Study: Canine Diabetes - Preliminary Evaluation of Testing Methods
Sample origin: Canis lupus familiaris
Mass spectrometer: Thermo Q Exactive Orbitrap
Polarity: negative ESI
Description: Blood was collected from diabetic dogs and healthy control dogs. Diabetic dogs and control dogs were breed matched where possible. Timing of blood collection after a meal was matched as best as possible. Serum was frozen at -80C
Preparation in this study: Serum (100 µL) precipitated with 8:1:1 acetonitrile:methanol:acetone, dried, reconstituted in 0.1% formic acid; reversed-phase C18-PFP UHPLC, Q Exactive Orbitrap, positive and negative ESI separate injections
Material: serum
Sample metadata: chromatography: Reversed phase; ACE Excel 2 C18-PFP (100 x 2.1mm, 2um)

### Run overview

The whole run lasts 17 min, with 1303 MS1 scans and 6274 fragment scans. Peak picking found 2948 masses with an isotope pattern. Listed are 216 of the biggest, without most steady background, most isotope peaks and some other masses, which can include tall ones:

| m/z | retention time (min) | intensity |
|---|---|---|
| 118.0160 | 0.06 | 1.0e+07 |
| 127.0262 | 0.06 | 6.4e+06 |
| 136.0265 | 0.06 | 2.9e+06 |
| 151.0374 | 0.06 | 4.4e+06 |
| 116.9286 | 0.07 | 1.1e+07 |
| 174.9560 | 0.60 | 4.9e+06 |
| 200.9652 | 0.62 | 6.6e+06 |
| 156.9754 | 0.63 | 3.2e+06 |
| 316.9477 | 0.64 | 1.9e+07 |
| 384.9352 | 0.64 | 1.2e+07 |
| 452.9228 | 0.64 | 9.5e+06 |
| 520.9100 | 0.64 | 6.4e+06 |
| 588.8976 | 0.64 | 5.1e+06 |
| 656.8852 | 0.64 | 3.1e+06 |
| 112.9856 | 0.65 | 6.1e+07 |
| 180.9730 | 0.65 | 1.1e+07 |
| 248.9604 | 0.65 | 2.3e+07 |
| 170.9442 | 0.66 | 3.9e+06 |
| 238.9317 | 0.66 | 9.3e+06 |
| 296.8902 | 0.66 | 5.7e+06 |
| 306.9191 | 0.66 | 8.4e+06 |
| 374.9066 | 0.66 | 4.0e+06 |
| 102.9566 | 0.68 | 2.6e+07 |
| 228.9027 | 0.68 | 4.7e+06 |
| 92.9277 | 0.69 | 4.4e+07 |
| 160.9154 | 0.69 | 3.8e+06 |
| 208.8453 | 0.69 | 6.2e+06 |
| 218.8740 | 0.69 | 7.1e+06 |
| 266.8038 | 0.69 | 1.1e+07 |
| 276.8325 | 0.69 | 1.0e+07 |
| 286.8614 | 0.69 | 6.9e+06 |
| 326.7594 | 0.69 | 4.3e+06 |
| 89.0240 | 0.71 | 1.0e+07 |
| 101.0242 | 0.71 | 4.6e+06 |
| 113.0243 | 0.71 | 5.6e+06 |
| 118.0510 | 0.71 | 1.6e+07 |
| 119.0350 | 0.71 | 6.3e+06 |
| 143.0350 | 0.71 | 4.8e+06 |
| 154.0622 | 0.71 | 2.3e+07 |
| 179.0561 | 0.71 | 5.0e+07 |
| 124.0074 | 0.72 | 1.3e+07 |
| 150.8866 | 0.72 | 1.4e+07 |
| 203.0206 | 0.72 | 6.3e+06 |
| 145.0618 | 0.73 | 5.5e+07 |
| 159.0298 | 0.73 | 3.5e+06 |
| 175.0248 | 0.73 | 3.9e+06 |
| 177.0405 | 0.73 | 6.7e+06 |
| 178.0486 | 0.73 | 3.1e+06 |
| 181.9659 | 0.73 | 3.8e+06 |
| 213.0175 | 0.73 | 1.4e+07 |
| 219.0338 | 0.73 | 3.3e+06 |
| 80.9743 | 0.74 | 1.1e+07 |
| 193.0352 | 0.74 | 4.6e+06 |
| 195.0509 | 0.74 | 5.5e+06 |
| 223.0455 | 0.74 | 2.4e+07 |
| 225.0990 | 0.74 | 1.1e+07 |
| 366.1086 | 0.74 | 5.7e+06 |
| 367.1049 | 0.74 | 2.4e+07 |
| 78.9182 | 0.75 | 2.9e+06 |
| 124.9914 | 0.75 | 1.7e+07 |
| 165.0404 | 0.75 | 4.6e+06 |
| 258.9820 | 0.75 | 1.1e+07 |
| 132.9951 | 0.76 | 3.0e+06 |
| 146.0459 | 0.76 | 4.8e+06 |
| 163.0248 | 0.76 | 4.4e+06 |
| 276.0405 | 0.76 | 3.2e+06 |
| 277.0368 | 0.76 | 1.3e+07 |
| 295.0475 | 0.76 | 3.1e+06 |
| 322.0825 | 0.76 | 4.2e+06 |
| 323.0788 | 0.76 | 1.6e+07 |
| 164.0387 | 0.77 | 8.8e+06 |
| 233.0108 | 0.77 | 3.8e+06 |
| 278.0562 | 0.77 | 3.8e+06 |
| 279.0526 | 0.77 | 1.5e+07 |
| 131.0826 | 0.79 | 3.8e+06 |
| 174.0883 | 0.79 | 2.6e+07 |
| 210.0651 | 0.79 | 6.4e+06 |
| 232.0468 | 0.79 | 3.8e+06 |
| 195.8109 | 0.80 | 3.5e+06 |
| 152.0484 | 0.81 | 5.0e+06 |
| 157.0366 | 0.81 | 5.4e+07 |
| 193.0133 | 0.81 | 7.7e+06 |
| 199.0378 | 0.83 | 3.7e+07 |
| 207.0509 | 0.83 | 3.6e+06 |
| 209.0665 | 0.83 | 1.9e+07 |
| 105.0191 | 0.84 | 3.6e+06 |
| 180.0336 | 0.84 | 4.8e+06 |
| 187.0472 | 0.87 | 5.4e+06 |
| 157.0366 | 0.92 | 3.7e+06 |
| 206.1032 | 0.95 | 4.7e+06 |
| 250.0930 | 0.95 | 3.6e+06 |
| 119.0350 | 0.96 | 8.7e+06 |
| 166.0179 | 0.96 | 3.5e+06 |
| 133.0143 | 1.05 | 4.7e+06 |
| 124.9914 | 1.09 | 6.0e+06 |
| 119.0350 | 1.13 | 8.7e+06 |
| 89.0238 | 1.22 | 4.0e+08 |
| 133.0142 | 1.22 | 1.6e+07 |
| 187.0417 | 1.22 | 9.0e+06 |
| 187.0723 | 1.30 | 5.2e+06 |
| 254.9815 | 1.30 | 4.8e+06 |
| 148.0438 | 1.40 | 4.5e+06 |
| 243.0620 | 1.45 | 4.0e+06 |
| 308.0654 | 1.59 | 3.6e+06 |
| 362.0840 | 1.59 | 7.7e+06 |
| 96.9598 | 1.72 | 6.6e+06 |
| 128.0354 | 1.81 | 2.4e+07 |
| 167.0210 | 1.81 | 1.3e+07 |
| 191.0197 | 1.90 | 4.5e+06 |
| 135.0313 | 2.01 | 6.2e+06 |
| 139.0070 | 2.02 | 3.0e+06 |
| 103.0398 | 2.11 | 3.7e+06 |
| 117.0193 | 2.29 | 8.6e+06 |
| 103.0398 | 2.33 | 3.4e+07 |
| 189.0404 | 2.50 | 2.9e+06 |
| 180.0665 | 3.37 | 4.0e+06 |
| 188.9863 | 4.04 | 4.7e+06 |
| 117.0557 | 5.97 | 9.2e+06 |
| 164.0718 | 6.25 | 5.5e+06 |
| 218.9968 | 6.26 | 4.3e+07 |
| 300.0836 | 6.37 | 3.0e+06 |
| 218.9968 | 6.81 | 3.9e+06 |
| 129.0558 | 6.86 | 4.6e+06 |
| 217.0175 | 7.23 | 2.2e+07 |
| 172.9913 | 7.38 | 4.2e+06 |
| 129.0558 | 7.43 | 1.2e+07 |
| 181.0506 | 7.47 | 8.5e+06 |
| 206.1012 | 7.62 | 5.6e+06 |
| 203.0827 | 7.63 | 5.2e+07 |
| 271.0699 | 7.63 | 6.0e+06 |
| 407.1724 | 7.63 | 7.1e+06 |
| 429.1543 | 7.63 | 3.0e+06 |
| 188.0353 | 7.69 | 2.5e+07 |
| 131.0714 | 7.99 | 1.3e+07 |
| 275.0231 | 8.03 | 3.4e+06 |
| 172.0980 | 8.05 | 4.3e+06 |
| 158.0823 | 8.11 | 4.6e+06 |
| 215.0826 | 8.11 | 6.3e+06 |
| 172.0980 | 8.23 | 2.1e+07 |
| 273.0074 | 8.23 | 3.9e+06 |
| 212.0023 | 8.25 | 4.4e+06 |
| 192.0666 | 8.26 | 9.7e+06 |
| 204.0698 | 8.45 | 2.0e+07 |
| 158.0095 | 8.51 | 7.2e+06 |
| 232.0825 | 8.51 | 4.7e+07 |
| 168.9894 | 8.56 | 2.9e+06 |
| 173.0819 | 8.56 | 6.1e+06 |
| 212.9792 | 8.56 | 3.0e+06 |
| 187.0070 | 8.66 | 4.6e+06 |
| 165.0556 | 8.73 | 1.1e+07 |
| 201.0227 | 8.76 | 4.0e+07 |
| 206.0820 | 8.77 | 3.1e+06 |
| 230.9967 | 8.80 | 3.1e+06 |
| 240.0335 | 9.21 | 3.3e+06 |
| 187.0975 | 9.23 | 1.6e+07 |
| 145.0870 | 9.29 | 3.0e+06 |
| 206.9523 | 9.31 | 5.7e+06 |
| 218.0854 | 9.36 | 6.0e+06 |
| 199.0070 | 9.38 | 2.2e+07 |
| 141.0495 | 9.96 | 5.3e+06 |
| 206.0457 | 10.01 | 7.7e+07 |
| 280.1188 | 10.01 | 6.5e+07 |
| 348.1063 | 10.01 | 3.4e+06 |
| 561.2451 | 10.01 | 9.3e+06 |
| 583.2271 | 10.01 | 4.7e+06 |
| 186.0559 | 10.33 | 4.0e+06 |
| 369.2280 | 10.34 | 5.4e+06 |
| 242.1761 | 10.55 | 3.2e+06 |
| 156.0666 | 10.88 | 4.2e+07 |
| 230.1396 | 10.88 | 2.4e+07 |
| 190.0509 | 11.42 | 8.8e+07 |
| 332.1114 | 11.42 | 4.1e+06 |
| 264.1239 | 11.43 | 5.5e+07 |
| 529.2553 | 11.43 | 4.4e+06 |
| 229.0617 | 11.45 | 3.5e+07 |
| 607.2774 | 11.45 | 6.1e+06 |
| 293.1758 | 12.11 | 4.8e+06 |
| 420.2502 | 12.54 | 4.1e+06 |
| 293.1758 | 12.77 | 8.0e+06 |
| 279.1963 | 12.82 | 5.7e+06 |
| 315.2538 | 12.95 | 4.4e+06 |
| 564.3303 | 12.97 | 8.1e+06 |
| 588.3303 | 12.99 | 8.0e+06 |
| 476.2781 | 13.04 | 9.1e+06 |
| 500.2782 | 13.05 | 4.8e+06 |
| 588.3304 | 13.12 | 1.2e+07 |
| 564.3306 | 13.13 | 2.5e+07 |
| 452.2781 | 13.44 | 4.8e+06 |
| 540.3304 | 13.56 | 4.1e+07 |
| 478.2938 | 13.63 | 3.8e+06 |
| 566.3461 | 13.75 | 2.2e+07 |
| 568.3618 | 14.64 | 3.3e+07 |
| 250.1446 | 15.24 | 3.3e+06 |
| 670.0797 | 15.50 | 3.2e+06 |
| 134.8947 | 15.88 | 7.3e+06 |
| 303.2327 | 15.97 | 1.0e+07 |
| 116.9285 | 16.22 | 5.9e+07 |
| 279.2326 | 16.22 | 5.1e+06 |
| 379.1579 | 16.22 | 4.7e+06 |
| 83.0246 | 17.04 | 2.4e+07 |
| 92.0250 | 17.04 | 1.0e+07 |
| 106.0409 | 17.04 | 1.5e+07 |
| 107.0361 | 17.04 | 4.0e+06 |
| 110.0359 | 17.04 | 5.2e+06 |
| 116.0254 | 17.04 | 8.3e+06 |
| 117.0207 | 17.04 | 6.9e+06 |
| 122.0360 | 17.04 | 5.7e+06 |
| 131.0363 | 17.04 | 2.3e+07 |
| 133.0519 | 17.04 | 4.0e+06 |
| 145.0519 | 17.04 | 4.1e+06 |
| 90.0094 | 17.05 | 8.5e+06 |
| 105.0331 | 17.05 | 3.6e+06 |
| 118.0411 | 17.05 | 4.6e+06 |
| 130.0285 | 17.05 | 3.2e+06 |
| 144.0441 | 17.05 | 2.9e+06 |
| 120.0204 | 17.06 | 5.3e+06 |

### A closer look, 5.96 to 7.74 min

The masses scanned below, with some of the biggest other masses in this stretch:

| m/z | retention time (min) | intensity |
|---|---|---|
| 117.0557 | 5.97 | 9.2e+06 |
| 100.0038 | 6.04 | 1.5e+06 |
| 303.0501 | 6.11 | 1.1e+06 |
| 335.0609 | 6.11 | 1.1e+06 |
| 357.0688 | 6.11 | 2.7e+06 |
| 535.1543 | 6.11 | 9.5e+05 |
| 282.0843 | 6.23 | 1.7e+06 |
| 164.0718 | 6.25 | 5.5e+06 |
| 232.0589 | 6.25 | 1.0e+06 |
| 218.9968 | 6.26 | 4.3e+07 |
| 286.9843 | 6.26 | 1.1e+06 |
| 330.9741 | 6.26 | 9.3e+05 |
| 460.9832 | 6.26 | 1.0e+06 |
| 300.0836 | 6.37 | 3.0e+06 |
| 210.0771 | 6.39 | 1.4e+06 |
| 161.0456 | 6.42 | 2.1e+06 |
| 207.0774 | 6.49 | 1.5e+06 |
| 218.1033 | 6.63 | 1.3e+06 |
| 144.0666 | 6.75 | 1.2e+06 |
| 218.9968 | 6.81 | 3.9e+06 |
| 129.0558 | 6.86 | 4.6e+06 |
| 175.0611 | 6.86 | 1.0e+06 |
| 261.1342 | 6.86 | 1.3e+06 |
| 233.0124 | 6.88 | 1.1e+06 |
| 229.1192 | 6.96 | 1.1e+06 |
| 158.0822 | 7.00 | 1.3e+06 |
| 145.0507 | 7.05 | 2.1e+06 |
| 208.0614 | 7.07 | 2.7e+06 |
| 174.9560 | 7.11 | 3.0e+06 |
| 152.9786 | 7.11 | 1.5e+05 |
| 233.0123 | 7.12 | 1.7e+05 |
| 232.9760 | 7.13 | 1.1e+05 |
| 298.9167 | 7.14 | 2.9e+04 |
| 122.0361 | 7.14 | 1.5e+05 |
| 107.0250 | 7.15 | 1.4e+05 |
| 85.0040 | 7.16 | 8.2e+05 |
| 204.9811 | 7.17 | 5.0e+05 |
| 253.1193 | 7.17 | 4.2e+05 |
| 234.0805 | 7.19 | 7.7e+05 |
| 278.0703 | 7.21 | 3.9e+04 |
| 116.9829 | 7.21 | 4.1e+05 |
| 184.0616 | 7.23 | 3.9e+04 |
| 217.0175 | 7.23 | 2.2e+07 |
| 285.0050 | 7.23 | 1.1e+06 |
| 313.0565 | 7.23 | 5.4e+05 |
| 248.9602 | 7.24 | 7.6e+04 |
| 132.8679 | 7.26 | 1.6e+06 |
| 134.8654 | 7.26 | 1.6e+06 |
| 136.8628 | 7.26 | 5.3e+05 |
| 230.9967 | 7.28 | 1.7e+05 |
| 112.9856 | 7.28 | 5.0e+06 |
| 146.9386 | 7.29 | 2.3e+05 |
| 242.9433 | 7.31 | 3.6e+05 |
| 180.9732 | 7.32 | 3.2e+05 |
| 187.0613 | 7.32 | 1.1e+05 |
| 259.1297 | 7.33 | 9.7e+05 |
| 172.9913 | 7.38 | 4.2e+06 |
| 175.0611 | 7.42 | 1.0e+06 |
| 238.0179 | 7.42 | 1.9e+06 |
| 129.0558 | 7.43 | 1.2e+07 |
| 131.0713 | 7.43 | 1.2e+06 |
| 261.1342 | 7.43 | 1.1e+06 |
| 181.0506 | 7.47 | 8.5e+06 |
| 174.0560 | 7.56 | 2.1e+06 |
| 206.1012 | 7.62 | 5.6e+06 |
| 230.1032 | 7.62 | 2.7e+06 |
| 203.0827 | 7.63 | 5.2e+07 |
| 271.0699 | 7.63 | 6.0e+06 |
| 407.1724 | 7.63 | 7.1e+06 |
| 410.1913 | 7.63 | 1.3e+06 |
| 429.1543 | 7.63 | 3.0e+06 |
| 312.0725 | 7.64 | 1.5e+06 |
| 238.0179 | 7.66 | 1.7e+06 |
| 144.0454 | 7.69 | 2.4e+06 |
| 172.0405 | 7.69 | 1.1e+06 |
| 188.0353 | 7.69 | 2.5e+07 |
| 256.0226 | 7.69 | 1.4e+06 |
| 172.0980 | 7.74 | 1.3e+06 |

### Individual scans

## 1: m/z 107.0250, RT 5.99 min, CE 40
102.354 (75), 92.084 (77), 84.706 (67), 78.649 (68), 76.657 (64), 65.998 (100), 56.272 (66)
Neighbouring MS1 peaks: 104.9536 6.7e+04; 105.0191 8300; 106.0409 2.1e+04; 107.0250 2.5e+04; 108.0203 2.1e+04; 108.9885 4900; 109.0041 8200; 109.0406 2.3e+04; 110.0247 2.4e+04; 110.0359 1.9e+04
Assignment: Composition C5H3N2O-; not identified further. A better scan would help confirm this. Much of the strong signal is not assigned to this ion.

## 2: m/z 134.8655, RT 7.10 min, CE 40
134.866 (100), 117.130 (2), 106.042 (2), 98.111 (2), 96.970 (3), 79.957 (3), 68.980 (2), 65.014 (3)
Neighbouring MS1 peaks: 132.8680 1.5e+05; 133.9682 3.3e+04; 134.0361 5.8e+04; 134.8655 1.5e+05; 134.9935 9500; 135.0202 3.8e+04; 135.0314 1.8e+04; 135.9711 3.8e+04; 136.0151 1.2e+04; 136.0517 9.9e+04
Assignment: Reads as inorganic or metal-containing ion. A better scan would help confirm this. Confidence 0.77.

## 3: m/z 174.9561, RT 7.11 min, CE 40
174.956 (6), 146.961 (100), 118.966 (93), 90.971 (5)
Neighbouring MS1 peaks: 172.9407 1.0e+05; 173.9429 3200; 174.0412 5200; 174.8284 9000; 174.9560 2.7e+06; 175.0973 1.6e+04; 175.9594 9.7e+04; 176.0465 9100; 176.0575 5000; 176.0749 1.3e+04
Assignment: Likely calcium adduct ion: CaC3H3O6-. Confidence 0.89.

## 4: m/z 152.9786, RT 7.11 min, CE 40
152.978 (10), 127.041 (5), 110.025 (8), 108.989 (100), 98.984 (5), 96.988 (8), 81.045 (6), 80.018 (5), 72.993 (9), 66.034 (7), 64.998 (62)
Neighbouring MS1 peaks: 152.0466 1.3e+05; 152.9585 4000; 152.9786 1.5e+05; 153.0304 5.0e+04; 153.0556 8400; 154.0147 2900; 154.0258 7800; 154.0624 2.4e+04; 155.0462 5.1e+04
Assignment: Reads as inorganic or metal-containing ion. A better scan would help confirm this. Confidence 0.72.

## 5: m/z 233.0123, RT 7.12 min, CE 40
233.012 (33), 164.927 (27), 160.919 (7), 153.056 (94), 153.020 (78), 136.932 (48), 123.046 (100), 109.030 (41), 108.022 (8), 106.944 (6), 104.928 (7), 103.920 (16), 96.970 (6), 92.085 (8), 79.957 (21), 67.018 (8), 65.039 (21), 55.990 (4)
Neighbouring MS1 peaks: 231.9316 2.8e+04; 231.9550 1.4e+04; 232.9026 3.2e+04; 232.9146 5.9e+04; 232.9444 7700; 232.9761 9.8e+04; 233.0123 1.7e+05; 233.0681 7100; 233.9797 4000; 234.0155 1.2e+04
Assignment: C8H9O6S-; most likely C8H10O6S as [M-H]-. No structure assigned. Confidence 0.97. Class: Organic sulfuric acids and derivatives.
Fragment ions:
  233.012 precursor
  153.056 C8H9O3-
  153.020 C7H5O4-
  123.046 C7H7O2-
  109.030 C6H5O2-
  67.018 C4H3O-
  65.039 C5H5-

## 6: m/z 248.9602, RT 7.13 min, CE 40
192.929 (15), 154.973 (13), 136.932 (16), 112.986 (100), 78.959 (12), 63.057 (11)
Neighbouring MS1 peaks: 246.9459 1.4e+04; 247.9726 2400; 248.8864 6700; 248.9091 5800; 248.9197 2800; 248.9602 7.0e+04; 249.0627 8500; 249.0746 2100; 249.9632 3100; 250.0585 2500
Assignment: Reads as inorganic or metal-containing ion. Confidence 0.80.

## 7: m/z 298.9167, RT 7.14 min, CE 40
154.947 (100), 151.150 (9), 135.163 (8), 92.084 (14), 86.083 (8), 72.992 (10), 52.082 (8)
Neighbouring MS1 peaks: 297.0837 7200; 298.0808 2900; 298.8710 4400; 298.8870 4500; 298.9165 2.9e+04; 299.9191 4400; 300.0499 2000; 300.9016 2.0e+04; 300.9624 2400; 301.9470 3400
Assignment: Reads as inorganic or metal-containing ion. A better scan would help confirm this. Confidence 0.78.

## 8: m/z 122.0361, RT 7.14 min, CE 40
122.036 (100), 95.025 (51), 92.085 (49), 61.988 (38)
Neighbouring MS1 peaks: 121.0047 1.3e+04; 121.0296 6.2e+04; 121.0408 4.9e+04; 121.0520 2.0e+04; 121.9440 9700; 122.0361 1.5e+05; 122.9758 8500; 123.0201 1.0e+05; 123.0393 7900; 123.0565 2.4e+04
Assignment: Composition C5H4N3O-; not identified further. A better scan would help confirm this.

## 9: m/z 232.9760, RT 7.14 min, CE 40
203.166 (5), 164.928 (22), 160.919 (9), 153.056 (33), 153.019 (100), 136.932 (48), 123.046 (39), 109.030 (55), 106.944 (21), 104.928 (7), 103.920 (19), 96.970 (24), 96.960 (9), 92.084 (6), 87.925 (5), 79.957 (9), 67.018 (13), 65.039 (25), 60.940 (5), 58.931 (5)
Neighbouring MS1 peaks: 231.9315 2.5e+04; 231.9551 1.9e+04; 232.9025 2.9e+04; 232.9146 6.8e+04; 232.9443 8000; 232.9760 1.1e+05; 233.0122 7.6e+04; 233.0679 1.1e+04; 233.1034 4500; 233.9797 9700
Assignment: C7H5O7S-; most likely C7H6O7S as [M-H]-. No structure assigned. Much of the strong signal is not assigned to this ion. The spectrum may be mixed.

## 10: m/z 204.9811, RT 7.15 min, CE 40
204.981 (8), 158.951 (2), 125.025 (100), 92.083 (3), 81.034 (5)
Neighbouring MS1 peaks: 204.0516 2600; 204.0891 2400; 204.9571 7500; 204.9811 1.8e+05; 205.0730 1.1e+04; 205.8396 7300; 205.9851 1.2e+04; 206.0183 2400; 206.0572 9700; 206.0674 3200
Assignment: Composition C6H5O6S-; not identified further. Confidence 0.94.
Fragment ions:
  204.981 precursor
  125.025 C6H5O3-
  81.034 C5H5O-

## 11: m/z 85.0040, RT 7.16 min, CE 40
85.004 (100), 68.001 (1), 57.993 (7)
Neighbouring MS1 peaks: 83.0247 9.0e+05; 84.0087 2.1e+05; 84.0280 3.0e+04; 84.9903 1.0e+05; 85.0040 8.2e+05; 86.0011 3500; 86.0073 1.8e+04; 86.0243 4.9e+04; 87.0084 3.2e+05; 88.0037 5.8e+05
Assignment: C2HN2O2-; most likely C2H2N2O2 as [M-H]-. No structure assigned. Confidence 0.99.
Fragment ions:
  85.004 precursor
  57.993 CNO2-
Candidates for C2H2N2O2 [M-H]-, with the chance of each:
  1-cyano-N-hydroxyformamide, N#CC(=O)NO 0.50
  Furoxan, [O-][n+]1ccno1 0.07
  not listed 0.43

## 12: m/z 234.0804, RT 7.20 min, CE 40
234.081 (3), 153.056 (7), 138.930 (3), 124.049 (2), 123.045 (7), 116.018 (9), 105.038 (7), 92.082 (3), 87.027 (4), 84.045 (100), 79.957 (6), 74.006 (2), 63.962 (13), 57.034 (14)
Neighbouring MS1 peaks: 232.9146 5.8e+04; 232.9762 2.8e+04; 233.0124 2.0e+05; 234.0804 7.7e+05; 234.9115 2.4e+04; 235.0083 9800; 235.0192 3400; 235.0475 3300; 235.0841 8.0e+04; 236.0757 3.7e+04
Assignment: C9H16NO4S-; most likely C9H17NO4S as [M-H]-. No structure assigned. Confidence 0.99. Class: Carboxylic acids and derivatives.
Fragment ions:
  234.081 precursor
  153.056 C8H9O3-
  123.045 C7H7O2-
  116.018 C4H6NOS-
  105.038 C4H9OS-
  84.045 C4H6NO-
  57.034 C3H5O-

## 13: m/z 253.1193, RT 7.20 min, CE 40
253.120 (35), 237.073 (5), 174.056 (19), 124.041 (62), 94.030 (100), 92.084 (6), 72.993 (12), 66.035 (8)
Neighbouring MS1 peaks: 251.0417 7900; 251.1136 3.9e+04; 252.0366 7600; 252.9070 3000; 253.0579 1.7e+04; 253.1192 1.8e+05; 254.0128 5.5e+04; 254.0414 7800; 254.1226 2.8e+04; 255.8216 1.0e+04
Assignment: Level 4: C12H18N2O4 | [M-H]-.
Fragment ions:
  253.120 precursor
  174.056 C10H8NO2-
  124.041 C6H6NO2-
  94.030 C5H4NO-
  72.993 C2HO3-
  66.035 C4H4N-

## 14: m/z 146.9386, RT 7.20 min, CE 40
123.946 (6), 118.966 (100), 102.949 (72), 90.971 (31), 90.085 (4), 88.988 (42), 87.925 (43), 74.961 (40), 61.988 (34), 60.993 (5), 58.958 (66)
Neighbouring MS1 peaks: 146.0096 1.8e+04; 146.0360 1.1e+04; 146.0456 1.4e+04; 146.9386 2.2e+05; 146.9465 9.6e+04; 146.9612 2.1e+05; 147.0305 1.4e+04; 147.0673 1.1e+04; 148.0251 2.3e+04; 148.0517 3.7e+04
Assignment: Reads as inorganic or metal-containing ion. Confidence 0.80. The spectrum may be mixed.

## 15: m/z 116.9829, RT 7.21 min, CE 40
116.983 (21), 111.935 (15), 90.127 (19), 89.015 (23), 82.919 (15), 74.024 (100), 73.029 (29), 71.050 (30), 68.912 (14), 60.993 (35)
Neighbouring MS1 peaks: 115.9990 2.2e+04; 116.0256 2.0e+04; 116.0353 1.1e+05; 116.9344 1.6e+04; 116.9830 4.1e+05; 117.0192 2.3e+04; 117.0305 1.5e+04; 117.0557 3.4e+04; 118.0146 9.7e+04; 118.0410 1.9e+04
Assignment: Best ion formula, uncertain: C3HO5-. May be an in-source fragment. Much of the strong signal is not assigned to this ion.

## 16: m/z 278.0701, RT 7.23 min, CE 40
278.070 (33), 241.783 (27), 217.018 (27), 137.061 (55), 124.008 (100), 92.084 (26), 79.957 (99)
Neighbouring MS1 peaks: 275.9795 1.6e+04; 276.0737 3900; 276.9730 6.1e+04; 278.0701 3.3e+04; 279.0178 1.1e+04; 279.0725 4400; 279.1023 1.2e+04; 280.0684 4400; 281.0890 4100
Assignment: C10H16NO6S-; most likely C10H17NO6S as [M-H]-. No structure assigned. A better scan would help confirm this. Confidence 0.72.
Fragment ions:
  278.070 precursor
  217.018 C8H9O5S-
  137.061 C8H9O2-
  124.008 C2H6NO3S-

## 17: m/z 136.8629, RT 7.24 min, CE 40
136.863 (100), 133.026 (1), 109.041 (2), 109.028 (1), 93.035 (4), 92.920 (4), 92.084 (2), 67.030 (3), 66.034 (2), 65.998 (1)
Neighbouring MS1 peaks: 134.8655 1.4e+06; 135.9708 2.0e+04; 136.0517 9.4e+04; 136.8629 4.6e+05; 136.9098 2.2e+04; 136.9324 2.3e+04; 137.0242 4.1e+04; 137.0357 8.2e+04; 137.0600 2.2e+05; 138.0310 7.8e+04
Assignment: No confident match or formula.

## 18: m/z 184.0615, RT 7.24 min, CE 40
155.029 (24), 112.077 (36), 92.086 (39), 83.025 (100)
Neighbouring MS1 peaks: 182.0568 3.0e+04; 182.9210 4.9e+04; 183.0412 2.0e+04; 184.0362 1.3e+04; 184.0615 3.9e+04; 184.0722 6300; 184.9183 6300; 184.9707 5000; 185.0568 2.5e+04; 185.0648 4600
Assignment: Best ion formula, uncertain: C8H10NO4-. Much of the strong signal is not assigned to this ion.

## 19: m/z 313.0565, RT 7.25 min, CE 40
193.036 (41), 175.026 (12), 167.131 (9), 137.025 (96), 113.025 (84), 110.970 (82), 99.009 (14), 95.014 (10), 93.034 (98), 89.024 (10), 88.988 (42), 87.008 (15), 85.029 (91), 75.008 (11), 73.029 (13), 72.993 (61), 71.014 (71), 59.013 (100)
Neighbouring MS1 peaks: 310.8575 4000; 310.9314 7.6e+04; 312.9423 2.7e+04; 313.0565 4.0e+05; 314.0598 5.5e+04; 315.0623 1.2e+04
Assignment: C13H13O9-; most likely C13H14O9 as [M-H]-. No structure assigned. Confidence 0.99. Class: Organooxygen compounds.
Fragment ions:
  193.036 C6H9O7-
  137.025 C7H5O3-
  113.025 C5H5O3-
  99.009 C4H3O3-
  95.014 C5H3O2-
  93.034 C6H5O-
  89.024 C3H5O3-
  88.988 C2HO4-
  87.008 C3H3O3-
  85.029 C4H5O2-
  75.008 C2H3O3-
  73.029 C3H5O2-
  72.993 C2HO3-
  71.014 C3H3O2-
  59.013 C2H3O2-
Candidates for C13H14O9 [M-H]-, with the chance of each:
  O=C(OC1OC(C(=O)O)C(O)C(O)C1O)c1ccc(O)cc1 0.10
  1-Salicylate glucuronide, O=C(O)c1ccccc1OC1OC(C(=O)O)C(O)C(O)C1O 0.05
  Salicylacyl glucuronide, O=C(OC1OC(C(=O)O)C(O)C(O)C1O)c1ccccc1O 0.03
  not listed 0.82

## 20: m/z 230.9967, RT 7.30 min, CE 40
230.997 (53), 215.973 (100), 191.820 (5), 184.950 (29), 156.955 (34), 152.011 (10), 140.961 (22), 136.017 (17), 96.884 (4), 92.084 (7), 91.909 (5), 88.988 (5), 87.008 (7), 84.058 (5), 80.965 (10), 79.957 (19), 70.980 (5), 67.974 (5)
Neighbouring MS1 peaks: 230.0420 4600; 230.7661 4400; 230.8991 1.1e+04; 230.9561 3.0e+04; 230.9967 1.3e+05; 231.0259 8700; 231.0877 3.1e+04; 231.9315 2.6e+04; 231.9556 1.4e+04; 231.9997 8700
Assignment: C8H7O6S-; most likely C8H8O6S as [M-H]-. No structure assigned. Confidence 0.98.
Fragment ions:
  230.997 precursor
  215.973 C7H4O6S-•
  136.017 C7H4O3-•
  88.988 C2HO4-
  87.008 C3H3O3-
  80.965 HO3S-

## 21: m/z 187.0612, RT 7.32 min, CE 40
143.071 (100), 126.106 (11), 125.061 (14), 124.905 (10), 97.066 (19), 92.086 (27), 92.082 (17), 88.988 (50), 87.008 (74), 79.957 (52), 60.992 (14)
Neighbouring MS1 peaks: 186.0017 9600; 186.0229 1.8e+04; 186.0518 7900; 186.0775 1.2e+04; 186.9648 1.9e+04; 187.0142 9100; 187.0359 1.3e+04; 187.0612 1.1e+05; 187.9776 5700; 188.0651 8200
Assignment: Composition C8H11O5-; not identified further. Confidence 0.91.
Fragment ions:
  143.071 C7H11O3-
  125.061 C7H9O2-
  97.066 C6H9O-
  88.988 C2HO4-
  87.008 C3H3O3-
  60.992 CHO3-
Candidates for C8H12O5 [M-H]-, with the chance of each:
  CC1C(=O)OC(C)(C(=O)O)C1(C)O 0.12
  not listed 0.88

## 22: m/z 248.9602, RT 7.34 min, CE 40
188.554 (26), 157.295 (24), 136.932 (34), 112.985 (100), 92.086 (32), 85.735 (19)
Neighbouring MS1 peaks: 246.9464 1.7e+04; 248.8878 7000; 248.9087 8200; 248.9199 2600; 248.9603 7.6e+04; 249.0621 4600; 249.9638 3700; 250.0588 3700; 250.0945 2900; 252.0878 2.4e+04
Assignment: Reads as inorganic or metal-containing ion. Confidence 0.80.

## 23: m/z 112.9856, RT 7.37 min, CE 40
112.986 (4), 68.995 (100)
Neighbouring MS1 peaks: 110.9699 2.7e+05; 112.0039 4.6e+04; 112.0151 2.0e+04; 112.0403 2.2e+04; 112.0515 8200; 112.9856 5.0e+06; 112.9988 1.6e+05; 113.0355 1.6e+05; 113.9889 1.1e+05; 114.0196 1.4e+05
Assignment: Likely Trifluoroacetic acid, O=C(O)C(F)(F)F (C2HF3O2, [M-H]-). Confidence 0.81. Class: Carboxylic acids and derivatives.
Fragment ions:
  112.986 precursor
  68.995 CF3-
Candidates for C2HF3O2 [M-H]-, with the chance of each:
  Trifluoroacetic acid, O=C(O)C(F)(F)F 0.81
  not listed 0.19

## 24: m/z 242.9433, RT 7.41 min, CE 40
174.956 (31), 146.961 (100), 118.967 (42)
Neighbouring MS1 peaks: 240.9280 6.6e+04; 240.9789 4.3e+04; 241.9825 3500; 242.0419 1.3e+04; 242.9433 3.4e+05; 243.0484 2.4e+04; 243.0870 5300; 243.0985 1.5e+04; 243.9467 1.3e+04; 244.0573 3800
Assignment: Reads as inorganic or metal-containing ion. Confidence 0.80.

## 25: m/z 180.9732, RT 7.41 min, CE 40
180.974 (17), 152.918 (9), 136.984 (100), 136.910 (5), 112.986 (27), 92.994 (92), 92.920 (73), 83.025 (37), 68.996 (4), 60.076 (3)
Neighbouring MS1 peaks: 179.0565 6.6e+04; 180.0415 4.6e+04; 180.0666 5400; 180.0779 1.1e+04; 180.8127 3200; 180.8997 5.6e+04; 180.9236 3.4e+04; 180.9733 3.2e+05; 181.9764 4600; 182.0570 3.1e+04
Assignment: Reads as inorganic or metal-containing ion. Confidence 0.80.

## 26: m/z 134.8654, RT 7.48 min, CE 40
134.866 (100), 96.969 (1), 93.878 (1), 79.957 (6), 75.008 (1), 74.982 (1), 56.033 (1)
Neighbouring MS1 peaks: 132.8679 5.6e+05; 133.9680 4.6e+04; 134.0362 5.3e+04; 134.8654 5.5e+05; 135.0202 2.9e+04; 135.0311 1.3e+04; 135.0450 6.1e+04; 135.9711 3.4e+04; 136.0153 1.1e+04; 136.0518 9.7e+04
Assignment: Reads as inorganic or metal-containing ion. Confidence 0.65.

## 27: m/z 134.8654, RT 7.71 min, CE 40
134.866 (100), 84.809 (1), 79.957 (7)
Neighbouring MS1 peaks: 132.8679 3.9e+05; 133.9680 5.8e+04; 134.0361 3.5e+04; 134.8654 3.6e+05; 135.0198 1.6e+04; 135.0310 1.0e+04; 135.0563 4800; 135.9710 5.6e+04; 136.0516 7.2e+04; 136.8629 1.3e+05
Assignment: Reads as inorganic or metal-containing ion. A better scan would help confirm this. Confidence 0.78.

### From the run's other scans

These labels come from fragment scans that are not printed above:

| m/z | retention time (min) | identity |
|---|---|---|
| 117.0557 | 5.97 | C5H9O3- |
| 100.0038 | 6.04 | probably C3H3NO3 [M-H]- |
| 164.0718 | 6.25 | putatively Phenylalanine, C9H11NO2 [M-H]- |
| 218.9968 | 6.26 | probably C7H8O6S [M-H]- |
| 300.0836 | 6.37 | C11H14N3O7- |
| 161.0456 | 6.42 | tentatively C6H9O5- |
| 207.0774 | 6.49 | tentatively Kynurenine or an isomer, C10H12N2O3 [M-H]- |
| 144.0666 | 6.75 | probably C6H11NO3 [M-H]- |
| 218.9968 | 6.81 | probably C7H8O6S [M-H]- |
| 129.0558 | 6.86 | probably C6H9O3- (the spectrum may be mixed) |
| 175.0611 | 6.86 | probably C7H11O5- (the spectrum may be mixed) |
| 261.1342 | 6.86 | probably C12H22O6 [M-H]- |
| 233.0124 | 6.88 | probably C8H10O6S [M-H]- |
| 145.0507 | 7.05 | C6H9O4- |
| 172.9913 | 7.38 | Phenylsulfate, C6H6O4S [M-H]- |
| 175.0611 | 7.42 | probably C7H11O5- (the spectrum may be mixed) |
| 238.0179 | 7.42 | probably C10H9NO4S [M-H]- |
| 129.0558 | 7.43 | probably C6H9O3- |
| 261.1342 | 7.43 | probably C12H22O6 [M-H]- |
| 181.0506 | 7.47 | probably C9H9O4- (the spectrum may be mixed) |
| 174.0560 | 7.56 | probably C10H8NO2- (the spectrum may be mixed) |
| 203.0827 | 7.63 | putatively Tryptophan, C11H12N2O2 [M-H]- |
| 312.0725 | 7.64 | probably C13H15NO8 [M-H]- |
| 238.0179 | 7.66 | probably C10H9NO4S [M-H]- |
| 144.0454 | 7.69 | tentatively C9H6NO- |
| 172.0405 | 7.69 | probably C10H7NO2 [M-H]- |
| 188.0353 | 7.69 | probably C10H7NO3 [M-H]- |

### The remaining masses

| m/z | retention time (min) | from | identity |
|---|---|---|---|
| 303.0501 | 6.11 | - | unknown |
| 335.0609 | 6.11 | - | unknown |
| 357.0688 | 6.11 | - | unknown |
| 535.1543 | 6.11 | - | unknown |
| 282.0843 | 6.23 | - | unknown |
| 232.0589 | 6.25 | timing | probably [M-H+HCOONa]- of the molecule that gives 164.0718 (putatively Phenylalanine) |
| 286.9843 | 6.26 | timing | probably [M-H+HCOONa]- of the molecule that gives 218.9968 (C7H8O6S) |
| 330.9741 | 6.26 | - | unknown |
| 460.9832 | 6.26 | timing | probably [2M+Na-2H]- of the molecule that gives 218.9968 (C7H8O6S) |
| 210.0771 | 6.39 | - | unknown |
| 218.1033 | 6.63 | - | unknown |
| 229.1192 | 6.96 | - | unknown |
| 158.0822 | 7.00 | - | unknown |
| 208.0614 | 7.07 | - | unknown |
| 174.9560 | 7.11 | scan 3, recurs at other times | probably a calcium adduct ion (perhaps background, or a peak's tail) |
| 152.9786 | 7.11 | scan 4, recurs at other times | probably an inorganic or metal-containing ion (perhaps background, or a peak's tail) |
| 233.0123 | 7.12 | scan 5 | probably C8H10O6S [M-H]- |
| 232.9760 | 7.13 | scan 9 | probably C7H6O7S [M-H]- (the spectrum may be mixed) |
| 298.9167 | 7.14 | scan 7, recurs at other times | probably an inorganic or metal-containing ion (perhaps background, or a peak's tail) |
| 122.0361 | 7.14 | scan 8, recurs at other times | probably C5H4N3O- (perhaps background, or a peak's tail) |
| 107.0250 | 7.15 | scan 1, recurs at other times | probably C5H3N2O- (the spectrum may be mixed) (perhaps background, or a peak's tail) |
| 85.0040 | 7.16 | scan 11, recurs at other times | probably C2H2N2O2 [M-H]- (perhaps background, or a peak's tail) |
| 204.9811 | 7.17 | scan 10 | C6H5O6S- |
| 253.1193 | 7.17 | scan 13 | probably C12H18N2O4 [M-H]- |
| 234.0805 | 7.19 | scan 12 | probably C9H17NO4S [M-H]- |
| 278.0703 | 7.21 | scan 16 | probably C10H17NO6S [M-H]- |
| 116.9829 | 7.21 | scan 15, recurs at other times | tentatively C3HO5- (the spectrum may be mixed) (perhaps background, or a peak's tail) |
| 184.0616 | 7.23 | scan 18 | tentatively C8H10NO4- (the spectrum may be mixed) |
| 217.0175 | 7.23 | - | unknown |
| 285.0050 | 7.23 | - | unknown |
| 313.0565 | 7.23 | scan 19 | probably C13H14O9 [M-H]- |
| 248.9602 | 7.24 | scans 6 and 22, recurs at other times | probably an inorganic or metal-containing ion (perhaps background, or a peak's tail) |
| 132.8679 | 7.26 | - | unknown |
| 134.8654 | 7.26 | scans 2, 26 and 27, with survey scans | probably an isotope peak of 132.8679 |
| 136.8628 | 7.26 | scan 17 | unknown |
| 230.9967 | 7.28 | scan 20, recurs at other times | probably C8H8O6S [M-H]- (perhaps background, or a peak's tail) |
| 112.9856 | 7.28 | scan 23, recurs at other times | likely Trifluoroacetic acid, C2HF3O2 [M-H]-, usually a lab contaminant (perhaps background, or a peak's tail) |
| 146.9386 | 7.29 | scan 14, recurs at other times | probably an inorganic or metal-containing ion (perhaps background, or a peak's tail) |
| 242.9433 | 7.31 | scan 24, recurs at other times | probably an inorganic or metal-containing ion (perhaps background, or a peak's tail) |
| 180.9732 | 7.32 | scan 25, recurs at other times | probably an inorganic or metal-containing ion (perhaps background, or a peak's tail) |
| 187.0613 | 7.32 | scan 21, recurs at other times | C8H11O5- (perhaps background, or a peak's tail) |
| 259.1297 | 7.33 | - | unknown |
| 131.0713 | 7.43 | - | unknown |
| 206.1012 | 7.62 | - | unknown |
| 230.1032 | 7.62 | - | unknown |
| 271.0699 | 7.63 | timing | probably [M-H+HCOONa]- of the molecule that gives 203.0827 (putatively Tryptophan) |
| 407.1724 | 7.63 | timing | probably [2M-H]- of the molecule that gives 203.0827 (putatively Tryptophan) |
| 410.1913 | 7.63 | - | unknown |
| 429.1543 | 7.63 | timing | probably [2M+Na-2H]- of the molecule that gives 203.0827 (putatively Tryptophan) |
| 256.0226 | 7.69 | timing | probably [M-H+HCOONa]- of the molecule that gives 188.0353 (C10H7NO3) |
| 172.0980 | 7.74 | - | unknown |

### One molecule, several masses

- At 6.25 min, 2 masses probably come from one molecule, putatively Phenylalanine (C9H11NO2): 164.0718 [M-H]- and 232.0589 [M-H+HCOONa]-.
- At 6.26 min, 3 masses probably come from one molecule, C7H8O6S: 218.9968 [M-H]-, 286.9843 [M-H+HCOONa]- and 460.9832 [2M+Na-2H]-.
- At 7.63 min, 4 masses probably come from one molecule, putatively Tryptophan (C11H12N2O2): 203.0827 [M-H]-, 271.0699 [M-H+HCOONa]-, 407.1724 [2M-H]- and 429.1543 [2M+Na-2H]-.
- At 7.69 min, 2 masses probably come from one molecule, C10H7NO3: 188.0353 [M-H]- and 256.0226 [M-H+HCOONa]-.